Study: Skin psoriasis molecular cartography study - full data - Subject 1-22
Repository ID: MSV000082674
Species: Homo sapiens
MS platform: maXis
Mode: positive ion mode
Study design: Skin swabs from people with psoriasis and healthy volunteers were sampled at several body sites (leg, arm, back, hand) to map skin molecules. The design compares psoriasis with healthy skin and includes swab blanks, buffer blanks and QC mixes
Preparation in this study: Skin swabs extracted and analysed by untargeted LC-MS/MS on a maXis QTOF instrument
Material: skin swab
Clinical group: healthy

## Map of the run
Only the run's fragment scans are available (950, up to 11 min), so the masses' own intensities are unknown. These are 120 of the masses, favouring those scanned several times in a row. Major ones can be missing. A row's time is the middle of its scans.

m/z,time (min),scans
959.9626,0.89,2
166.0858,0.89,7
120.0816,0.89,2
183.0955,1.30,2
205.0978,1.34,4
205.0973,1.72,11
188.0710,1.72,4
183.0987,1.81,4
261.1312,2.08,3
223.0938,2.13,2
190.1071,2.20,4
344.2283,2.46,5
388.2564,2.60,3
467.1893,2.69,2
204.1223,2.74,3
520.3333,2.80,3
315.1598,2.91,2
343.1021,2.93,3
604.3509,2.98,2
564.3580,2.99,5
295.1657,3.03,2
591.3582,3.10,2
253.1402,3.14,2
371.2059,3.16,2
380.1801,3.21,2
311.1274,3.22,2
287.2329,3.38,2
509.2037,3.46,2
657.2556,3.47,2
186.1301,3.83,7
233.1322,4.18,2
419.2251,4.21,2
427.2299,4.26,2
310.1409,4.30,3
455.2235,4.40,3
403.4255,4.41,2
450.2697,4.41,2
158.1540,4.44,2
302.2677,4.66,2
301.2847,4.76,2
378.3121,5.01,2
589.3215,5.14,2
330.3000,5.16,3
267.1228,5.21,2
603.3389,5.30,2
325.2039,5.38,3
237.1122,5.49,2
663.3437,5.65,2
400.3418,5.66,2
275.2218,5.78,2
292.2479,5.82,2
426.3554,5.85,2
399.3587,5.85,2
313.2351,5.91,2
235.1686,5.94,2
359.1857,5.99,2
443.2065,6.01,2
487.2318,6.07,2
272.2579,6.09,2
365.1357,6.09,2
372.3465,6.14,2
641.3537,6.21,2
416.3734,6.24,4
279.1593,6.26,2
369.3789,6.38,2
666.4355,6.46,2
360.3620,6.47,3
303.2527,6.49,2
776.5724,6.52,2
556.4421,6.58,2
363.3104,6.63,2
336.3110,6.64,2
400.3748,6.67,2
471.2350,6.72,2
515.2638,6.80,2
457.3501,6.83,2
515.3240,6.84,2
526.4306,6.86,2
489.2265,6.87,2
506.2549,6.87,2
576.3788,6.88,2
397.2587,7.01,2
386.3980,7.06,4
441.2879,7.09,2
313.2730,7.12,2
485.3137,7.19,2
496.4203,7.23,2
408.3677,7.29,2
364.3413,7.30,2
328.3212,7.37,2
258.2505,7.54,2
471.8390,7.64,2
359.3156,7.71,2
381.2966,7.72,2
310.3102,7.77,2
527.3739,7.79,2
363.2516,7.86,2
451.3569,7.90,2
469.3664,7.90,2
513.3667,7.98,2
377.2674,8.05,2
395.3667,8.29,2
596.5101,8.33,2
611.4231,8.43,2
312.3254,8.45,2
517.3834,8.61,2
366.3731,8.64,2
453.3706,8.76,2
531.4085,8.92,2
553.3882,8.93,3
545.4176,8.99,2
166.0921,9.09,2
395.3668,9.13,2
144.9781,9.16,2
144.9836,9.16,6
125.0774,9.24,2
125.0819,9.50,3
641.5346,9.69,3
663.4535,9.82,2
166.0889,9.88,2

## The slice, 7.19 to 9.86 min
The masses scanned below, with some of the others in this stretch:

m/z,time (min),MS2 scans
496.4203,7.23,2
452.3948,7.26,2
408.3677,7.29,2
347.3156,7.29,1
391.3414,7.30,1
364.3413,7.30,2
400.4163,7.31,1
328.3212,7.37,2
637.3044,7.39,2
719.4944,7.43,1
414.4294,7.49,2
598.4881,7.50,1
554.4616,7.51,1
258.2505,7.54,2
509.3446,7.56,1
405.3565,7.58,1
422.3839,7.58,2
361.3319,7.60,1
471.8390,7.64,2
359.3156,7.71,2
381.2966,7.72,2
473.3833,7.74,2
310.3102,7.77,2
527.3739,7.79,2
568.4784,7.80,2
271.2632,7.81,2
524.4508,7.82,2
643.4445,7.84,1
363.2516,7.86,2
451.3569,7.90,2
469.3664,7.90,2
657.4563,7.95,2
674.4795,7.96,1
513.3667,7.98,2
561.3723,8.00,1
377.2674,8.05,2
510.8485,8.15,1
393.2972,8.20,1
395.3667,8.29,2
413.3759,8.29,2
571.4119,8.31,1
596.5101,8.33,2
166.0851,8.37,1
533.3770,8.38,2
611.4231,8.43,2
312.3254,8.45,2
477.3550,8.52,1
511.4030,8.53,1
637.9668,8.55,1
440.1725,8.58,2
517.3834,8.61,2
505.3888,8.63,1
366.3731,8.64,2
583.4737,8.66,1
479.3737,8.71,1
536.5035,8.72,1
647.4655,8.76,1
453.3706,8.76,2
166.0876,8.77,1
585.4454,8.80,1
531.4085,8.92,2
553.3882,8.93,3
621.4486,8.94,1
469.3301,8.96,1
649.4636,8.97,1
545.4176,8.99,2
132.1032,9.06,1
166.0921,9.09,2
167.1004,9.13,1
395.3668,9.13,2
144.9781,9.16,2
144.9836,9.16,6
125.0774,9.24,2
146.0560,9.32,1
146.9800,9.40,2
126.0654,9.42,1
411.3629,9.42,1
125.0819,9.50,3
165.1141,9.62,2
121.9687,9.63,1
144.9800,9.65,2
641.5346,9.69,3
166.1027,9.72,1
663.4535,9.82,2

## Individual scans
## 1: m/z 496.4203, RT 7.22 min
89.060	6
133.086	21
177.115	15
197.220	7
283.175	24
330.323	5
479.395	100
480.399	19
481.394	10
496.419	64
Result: Tentatively 3,6,9,12,15,18-Hexaoxadotriacontan-1-ol, CCCCCCCCCCCCCCOCCOCCOCCOCCOCCOCCO or a related isomer (C26H54O7, [M+NH4]+). Likely class: Organooxygen compounds.
Peaks:
479.395: C26H55O7+ (loss of NH3)
283.175: C12H27O7+

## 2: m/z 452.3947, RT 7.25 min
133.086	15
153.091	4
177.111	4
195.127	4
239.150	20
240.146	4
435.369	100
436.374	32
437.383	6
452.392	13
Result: Tentatively CCCCCCCCCCCCCCOCCOCCOCCOCCOCCO or a related isomer (C24H50O6, [M+NH4]+). Likely class: Organooxygen compounds.
Peaks:
452.392: precursor
435.369: C24H51O6+ (loss of NH3)
239.150: C10H23O6+

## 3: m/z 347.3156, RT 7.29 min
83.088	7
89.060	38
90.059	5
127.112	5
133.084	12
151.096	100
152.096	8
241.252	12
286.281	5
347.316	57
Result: Tentatively 2-[2-(2-tetradecoxyethoxy)ethoxy]ethanol, CCCCCCCCCCCCCCOCCOCCOCCO or a related isomer (C20H42O4, [M+H]+). A better scan would help confirm this.
Peaks:
347.316: precursor
241.252: C16H33O+ (loss of C4H10O3)
151.096: C6H15O4+ (loss of C14H28)
127.112: C8H15O+

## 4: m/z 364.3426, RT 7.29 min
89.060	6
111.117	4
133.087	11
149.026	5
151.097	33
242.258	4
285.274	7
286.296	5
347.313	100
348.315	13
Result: Appears at about the same time as scan 3, and together they fit one molecule, C20H42O4, as [M+H]+ there and [M+NH4]+ here. Tentatively 2-[2-(2-tetradecoxyethoxy)ethoxy]ethanol, CCCCCCCCCCCCCCOCCOCCOCCO or a related isomer (C20H42O4, [M+NH4]+).
Peaks:
347.313: C20H43O4+ (loss of NH3)
151.097: C6H15O4+

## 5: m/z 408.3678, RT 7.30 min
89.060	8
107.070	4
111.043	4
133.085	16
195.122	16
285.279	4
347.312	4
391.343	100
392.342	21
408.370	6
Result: Tentatively 2-[2-[2-(2-tetradecoxyethoxy)ethoxy]ethoxy]ethanol, CCCCCCCCCCCCCCOCCOCCOCCOCCO or a related isomer (C22H46O5, [M+NH4]+). Likely class: Organooxygen compounds.
Peaks:
408.370: precursor
391.343: C22H47O5+ (loss of NH3)
195.122: C8H19O5+
107.070: C4H11O3+

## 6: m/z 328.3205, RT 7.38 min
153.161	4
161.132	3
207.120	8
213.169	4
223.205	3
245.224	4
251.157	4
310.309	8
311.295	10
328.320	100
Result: Ion formula C20H42NO2+; adduct and structure open.

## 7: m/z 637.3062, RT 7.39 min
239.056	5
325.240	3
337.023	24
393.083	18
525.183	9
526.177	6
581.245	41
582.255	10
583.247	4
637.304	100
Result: Ion formula probably C23H46N6NaO13+. A better scan would help confirm this.
Chance of each structure for C23H46N6O13 [M+Na]+:
Neomycin, NCC1OC(OC2C(CO)OC(OC3C(O)C(N)CC(N)C3OC3OC(CN)C(O)C(O)C3N)C2O)C(N)C(O)C1O (14%)
not listed (86%)
Peaks:
637.304: precursor
582.255: C20H41N5NaO13+ (loss of C3H5N)

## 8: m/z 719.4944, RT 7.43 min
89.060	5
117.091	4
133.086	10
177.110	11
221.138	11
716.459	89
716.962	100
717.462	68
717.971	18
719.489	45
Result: Ion formula probably C36H72NaO12+. Some main peaks are unassigned, so the spectrum may be mixed.

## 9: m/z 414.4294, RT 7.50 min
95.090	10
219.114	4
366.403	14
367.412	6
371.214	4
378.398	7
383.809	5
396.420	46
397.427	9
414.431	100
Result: Ion formula probably C26H56NO2+.
Peaks:
414.431: precursor
396.420: C26H54NO+ (loss of H2O)

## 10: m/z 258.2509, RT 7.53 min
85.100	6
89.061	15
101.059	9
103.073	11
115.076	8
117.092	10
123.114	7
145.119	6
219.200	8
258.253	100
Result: No annotation.

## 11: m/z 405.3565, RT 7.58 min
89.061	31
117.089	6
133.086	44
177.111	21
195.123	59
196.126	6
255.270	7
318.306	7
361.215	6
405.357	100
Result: Tentatively 2-[2-[2-(2-pentadecoxyethoxy)ethoxy]ethoxy]ethanol, CCCCCCCCCCCCCCCOCCOCCOCCOCCO or a related isomer (C23H48O5, [M+H]+). Likely class: Organooxygen compounds.
Peaks:
405.357: precursor
255.270: C17H35O+ (loss of C6H14O4)
195.123: C8H19O5+

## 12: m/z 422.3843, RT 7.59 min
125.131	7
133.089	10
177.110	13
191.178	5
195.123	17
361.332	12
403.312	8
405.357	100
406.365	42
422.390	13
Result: Comes out with scan 11, and together they fit one molecule, C23H48O5, as [M+H]+ there and [M+NH4]+ here. The ion is then C23H52NO5+.
Chance of each structure for C23H48O5 [M+NH4]+:
2-[2-[2-(2-pentadecoxyethoxy)ethoxy]ethoxy]ethanol, CCCCCCCCCCCCCCCOCCOCCOCCOCCO (24%)
not listed (76%)
Peaks:
405.357: C23H49O5+ (loss of NH3)
361.332: C21H45O4+ (loss of C2H7NO)
195.123: C8H19O5+
191.178: C14H23+
125.131: C9H17+

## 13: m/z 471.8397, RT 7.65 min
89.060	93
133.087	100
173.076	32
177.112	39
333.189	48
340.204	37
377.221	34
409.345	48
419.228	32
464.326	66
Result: By mass alone: 89.060 C4H9O2+. Possible markers: 89.060 (polyethylene glycol unit).

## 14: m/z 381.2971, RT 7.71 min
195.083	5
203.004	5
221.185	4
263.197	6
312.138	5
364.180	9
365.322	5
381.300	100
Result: Ion formula C21H42NaO4+; adduct and structure open. Another ion of the same compound would help confirm this.

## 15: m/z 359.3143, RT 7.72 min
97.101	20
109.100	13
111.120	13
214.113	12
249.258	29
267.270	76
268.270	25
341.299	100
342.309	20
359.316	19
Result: Ion formula C21H43O4+; adduct and structure open. A better scan would help confirm this.

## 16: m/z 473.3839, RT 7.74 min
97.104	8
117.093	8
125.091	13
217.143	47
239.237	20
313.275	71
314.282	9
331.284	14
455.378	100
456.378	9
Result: Ion formula probably C27H53O6+. A better scan would help confirm this.
Peaks:
331.284: C19H39O4+ (loss of C8H14O2)
313.275: C19H37O3+ (loss of C8H16O3)
239.237: C16H31O+
217.143: C11H21O4+

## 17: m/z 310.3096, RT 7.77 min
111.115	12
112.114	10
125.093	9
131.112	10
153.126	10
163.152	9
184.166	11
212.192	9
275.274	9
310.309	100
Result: Likely formula C20H39NO ([M+H]+, ion C20H40NO+).

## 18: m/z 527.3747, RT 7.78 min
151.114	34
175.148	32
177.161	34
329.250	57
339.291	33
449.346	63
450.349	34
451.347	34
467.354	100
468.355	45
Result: Ion formula probably C33H51O5+.

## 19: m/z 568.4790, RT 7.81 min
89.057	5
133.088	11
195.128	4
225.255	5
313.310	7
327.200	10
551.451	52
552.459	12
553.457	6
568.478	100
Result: Ion formula C30H66NO8+; adduct and structure open.
Peaks:
568.478: precursor
551.451: C30H63O8+ (loss of NH3)
327.200: C14H31O8+

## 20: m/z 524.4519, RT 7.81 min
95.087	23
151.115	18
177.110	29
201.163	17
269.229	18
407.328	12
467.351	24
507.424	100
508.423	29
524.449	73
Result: Ion formula probably C28H62NO7+. A better scan would help confirm this.

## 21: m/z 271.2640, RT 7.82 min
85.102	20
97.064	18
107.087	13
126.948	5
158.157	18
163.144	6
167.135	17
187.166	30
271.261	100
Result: Ion formula probably C17H35O2+. A better scan would help confirm this.

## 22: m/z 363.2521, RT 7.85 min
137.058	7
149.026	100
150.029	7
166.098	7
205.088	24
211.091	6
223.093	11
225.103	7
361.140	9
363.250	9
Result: Ion formula probably C22H35O4+. A better scan would help confirm this. Some main peaks are unassigned, so the spectrum may be mixed.

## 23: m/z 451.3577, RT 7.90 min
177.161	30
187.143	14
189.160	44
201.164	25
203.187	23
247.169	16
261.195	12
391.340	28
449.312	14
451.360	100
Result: Ion formula probably C31H47O2+.

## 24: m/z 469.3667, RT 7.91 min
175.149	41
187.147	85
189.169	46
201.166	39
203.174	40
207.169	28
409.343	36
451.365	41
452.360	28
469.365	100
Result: Ion formula probably C31H49O3+. Some main peaks are unassigned, so the spectrum may be mixed.

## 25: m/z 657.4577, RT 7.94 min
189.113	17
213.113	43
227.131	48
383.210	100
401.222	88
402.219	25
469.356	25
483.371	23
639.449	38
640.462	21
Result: Ion formula C36H65O10+; adduct and structure open. A better scan would help confirm this.

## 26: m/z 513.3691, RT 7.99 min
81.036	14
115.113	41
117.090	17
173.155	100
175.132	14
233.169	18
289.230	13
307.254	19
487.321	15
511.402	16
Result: By mass alone: 173.155 C10H21O2+, 115.113 C7H15O+.

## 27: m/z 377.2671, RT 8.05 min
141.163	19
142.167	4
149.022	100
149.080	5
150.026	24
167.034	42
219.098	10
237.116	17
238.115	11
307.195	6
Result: Ion formula probably C23H37O4+. A better scan would help confirm this.
Chance of each structure for C23H36O4 [M+H]+:
2-O-decyl 1-O-pentyl benzene-1,2-dicarboxylate, CCCCCCCCCCOC(=O)c1ccccc1C(=O)OCCCCC (18%)
CCCCCOC(=O)c1ccccc1C(=O)OC(CC)CCC(CC)CC (3%)
1-O-decyl 2-O-(3-methylbutyl) benzene-1,2-dicarboxylate, CCCCCCCCCCOC(=O)c1ccccc1C(=O)OCCC(C)C (3%)
2-O-decan-2-yl 1-O-pentyl benzene-1,2-dicarboxylate, CCCCCCCCC(C)OC(=O)c1ccccc1C(=O)OCCCCC (3%)
not listed (73%)
Peaks:
167.034: C8H7O4+
149.080: C6H13O4+
149.022: C8H5O3+
141.163: C10H21+

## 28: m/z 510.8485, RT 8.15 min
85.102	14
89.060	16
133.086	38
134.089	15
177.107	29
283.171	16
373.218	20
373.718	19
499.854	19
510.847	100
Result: By mass alone: 133.086 C6H13O3+, 89.060 C4H9O2+, 85.102 C6H13+. Possible markers: 133.086 (polyethylene glycol unit), 89.060 (polyethylene glycol unit).

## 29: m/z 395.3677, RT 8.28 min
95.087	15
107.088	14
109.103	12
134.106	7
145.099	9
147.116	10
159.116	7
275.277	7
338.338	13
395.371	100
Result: By mass alone: 159.116 C12H15+.

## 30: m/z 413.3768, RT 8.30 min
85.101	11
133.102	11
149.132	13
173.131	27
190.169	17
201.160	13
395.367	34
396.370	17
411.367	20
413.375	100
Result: Ion formula C29H49O+; adduct and structure open.

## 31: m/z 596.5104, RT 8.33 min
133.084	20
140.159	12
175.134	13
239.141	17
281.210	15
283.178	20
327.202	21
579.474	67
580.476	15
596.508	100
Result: Ion formula probably C32H70NO8+. A better scan would help confirm this.

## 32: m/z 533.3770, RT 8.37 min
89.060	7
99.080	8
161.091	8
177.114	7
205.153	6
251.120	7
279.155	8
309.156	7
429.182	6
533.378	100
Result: By mass alone: 161.091 C6H13N2O3+, 89.060 C4H9O2+. Possible markers: 89.060 (polyethylene glycol unit).

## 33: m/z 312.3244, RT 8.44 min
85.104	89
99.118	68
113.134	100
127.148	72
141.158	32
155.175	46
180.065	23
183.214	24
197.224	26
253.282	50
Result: Ion formula probably C20H42NO+. A better scan would help confirm this. Some main peaks are unassigned, so the spectrum may be mixed.

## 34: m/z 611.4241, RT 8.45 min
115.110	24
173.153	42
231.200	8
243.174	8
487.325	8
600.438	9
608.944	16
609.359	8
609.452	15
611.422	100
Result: Unassigned.

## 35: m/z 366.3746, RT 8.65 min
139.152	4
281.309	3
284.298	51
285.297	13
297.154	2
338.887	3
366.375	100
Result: Ion formula probably C24H48NO+. A better scan would help confirm this.

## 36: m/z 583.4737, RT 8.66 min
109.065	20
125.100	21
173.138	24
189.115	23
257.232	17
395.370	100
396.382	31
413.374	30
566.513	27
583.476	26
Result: By mass alone: 173.138 C7H17N4O+.

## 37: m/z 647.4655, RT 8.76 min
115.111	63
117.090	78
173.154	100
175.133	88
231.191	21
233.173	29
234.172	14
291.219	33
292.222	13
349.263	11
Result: By mass alone: 173.154 C10H21O2+.

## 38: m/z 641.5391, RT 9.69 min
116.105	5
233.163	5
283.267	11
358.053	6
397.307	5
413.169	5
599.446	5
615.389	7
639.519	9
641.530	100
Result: Ion formula probably C38H73O7+. A better scan would help confirm this.

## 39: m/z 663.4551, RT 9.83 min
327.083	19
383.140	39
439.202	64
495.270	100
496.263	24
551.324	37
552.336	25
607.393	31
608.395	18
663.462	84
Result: Putatively Tris(2,4-di-tert-butylphenyl)phosphate (C42H63O4P, [M+H]+): CC(C)(C)c1ccc(OP(=O)(Oc2ccc(C(C)(C)C)cc2C(C)(C)C)Oc2ccc(C(C)(C)C)cc2C(C)(C)C)c(C(C)(C)C)c1.
Peaks:
608.395: C38H57O4P+•
607.393: C38H56O4P+ (loss of C4H8)
552.336: C34H49O4P+•
439.202: C26H32O4P+
383.140: C22H24O4P+

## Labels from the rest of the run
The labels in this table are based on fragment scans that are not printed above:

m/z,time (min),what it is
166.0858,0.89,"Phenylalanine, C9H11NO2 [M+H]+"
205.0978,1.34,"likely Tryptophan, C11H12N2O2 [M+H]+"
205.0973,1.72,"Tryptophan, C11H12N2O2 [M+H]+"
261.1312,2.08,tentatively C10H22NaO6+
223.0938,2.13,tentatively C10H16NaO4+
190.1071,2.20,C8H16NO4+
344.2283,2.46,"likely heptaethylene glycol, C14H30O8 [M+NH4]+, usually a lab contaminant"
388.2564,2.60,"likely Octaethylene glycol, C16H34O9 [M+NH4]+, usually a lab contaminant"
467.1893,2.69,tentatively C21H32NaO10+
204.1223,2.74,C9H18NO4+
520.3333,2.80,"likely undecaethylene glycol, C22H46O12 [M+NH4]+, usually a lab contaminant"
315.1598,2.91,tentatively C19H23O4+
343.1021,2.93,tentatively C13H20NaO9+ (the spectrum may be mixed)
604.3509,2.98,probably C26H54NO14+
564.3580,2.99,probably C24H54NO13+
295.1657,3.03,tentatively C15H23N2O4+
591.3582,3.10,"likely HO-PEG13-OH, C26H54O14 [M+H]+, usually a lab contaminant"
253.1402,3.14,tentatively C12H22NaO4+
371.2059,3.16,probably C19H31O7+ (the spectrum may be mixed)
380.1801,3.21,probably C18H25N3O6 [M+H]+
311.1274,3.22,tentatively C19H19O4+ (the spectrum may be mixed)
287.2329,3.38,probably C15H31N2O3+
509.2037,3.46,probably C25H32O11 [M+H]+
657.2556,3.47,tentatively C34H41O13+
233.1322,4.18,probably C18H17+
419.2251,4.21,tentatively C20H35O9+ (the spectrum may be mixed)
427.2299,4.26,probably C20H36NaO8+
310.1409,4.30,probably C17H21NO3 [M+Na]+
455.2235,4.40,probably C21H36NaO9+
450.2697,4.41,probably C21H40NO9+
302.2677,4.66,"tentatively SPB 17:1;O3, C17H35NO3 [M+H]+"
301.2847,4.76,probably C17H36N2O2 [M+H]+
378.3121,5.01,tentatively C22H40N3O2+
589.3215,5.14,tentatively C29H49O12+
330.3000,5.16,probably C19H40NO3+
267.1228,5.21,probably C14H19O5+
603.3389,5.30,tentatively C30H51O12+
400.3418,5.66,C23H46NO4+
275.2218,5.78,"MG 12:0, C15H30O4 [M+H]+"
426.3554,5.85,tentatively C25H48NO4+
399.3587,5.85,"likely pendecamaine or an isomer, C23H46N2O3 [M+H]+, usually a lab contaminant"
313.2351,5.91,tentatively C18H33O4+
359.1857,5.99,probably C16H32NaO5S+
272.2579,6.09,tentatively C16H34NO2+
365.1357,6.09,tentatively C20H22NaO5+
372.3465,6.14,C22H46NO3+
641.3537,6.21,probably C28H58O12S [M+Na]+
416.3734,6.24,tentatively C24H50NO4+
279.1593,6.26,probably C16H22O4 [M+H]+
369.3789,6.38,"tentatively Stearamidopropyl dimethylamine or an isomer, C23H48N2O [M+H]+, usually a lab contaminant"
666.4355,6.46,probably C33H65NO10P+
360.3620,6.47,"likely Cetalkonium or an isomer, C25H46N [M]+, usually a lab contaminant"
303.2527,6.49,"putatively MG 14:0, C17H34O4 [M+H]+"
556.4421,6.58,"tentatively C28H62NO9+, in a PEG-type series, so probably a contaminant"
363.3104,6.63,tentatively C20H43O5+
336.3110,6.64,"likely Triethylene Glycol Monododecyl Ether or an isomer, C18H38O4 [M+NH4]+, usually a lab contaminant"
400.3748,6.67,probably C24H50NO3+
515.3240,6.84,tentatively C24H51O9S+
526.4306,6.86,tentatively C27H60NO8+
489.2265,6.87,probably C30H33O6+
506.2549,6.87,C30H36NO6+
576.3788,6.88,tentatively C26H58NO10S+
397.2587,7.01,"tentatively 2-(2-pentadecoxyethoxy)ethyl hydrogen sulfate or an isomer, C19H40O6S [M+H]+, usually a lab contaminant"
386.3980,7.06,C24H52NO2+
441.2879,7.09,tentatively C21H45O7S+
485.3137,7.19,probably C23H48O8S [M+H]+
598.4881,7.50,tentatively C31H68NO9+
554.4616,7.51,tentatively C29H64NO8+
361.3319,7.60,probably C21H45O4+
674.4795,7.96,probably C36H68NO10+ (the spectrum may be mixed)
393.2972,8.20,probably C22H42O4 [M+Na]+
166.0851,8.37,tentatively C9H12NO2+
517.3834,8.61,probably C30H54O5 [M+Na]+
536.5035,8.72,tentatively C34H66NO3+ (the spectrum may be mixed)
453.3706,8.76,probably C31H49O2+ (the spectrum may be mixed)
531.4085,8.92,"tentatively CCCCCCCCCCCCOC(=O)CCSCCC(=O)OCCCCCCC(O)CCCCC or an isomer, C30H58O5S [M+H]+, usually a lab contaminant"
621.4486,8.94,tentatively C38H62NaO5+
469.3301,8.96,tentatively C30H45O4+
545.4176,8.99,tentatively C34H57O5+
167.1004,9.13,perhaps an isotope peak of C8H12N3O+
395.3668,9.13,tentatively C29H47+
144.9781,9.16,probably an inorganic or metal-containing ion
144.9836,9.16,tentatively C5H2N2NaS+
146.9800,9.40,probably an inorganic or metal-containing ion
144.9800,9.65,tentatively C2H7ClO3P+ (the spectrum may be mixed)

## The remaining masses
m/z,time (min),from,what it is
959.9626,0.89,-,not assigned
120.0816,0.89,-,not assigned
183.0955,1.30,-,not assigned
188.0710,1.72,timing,probably [M+H-NH3]+ of the molecule that gives 205.0973 (Tryptophan)
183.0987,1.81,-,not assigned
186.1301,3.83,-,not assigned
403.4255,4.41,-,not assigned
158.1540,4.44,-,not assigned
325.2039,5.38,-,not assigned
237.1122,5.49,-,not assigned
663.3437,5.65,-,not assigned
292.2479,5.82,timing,probably [M+NH4]+ of the molecule that gives 275.2218 (MG 12:0)
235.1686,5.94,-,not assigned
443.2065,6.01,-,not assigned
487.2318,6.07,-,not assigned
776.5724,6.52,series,"likely a PEG-type polymer or detergent, in a series 44.026 Da apart in neutral mass"
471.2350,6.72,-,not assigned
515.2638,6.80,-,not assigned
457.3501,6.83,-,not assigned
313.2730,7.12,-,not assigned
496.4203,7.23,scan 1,"tentatively 3,6,9,12,15,18-Hexaoxadotriacontan-1-ol or an isomer, C26H54O7 [M+NH4]+, usually a lab contaminant"
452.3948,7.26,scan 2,"tentatively CCCCCCCCCCCCCCOCCOCCOCCOCCOCCO or an isomer, C24H50O6 [M+NH4]+, usually a lab contaminant"
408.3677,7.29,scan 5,"tentatively 2-[2-[2-(2-tetradecoxyethoxy)ethoxy]ethoxy]ethanol or an isomer, C22H46O5 [M+NH4]+, usually a lab contaminant"
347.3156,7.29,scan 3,"tentatively 2-[2-(2-tetradecoxyethoxy)ethoxy]ethanol or an isomer, C20H42O4 [M+H]+, usually a lab contaminant"
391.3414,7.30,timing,"probably [M+H]+ of the molecule that gives 408.3677 (C22H46O5), usually a lab contaminant"
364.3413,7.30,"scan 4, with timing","probably [M+NH4]+ of the molecule that gives 347.3156 (tentatively 2-[2-(2-tetradecoxyethoxy)ethoxy]ethanol or an isomer), usually a lab contaminant"
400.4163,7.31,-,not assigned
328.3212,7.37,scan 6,probably C20H42NO2+
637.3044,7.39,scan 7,tentatively C23H46N6NaO13+
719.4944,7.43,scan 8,tentatively C36H72NaO12+ (the spectrum may be mixed)
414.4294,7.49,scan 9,tentatively C26H56NO2+
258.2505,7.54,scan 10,not assigned
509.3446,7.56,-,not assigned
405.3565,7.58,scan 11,"tentatively 2-[2-[2-(2-pentadecoxyethoxy)ethoxy]ethoxy]ethanol or an isomer, C23H48O5 [M+H]+, usually a lab contaminant"
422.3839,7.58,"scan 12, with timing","probably [M+NH4]+ of the molecule that gives 405.3565 (C23H48O5), usually a lab contaminant"
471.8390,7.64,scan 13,not assigned
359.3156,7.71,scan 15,probably C21H43O4+
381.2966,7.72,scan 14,probably C21H42NaO4+
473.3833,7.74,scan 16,tentatively C27H53O6+
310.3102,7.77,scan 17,probably C20H39NO [M+H]+
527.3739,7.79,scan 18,tentatively C33H51O5+
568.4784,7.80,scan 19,C30H66NO8+
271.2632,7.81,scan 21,tentatively C17H35O2+
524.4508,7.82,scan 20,tentatively C28H62NO7+
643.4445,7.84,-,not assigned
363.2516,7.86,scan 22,tentatively C22H35O4+ (the spectrum may be mixed)
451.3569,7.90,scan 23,tentatively C31H47O2+
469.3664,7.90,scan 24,tentatively C31H49O3+ (the spectrum may be mixed)
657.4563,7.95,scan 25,probably C36H65O10+
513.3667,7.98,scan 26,not assigned
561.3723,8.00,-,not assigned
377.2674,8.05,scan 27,tentatively C23H37O4+
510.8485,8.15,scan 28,not assigned
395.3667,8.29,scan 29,not assigned
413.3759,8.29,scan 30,probably C29H49O+
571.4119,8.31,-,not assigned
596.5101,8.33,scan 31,tentatively C32H70NO8+
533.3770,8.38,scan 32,not assigned
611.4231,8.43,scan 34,not assigned
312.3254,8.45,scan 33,tentatively C20H42NO+ (the spectrum may be mixed)
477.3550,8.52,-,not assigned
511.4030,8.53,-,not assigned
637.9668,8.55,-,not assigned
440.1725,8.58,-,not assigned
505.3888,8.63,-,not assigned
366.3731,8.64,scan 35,tentatively C24H48NO+
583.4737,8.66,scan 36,not assigned
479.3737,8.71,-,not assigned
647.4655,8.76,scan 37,not assigned
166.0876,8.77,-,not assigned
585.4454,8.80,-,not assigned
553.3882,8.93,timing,"probably [M+Na]+ of the molecule that gives 531.4085 (tentatively CCCCCCCCCCCCOC(=O)CCSCCC(=O)OCCCCCCC(O)CCCCC or an isomer), usually a lab contaminant"
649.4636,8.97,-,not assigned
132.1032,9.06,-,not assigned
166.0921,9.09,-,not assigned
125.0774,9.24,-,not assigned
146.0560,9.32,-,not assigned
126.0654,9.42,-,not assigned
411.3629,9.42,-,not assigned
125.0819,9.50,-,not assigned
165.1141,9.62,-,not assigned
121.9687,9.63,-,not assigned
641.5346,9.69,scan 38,tentatively C38H73O7+
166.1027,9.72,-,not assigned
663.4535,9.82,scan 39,"putatively Tris(2,4-di-tert-butylphenyl)phosphate, C42H63O4P [M+H]+, usually a lab contaminant"
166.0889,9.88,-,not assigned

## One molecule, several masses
- At 1.72 min, 2 masses probably come from one molecule, Tryptophan (C11H12N2O2): 205.0973 [M+H]+ and 188.0710 [M+H-NH3]+.
- At 5.78 min, 2 masses probably come from one molecule, MG 12:0 (C15H30O4): 275.2218 [M+H]+ and 292.2479 [M+NH4]+.
- At 7.29 min, 2 masses probably come from one molecule, tentatively 2-[2-[2-(2-tetradecoxyethoxy)ethoxy]ethoxy]ethanol or an isomer (C22H46O5), usually a lab contaminant: 408.3677 [M+NH4]+ and 391.3414 [M+H]+.
- At 7.29 min, 2 masses probably come from one molecule, tentatively 2-[2-(2-tetradecoxyethoxy)ethoxy]ethanol or an isomer (C20H42O4), usually a lab contaminant: 347.3156 [M+H]+ and 364.3413 [M+NH4]+.
- At 7.58 min, 2 masses probably come from one molecule, tentatively 2-[2-[2-(2-pentadecoxyethoxy)ethoxy]ethoxy]ethanol or an isomer (C23H48O5), usually a lab contaminant: 405.3565 [M+H]+ and 422.3839 [M+NH4]+.
- At 8.92 min, 2 masses probably come from one molecule, tentatively CCCCCCCCCCCCOC(=O)CCSCCC(=O)OCCCCCCC(O)CCCCC or an isomer (C30H58O5S), usually a lab contaminant: 531.4085 [M+H]+ and 553.3882 [M+Na]+.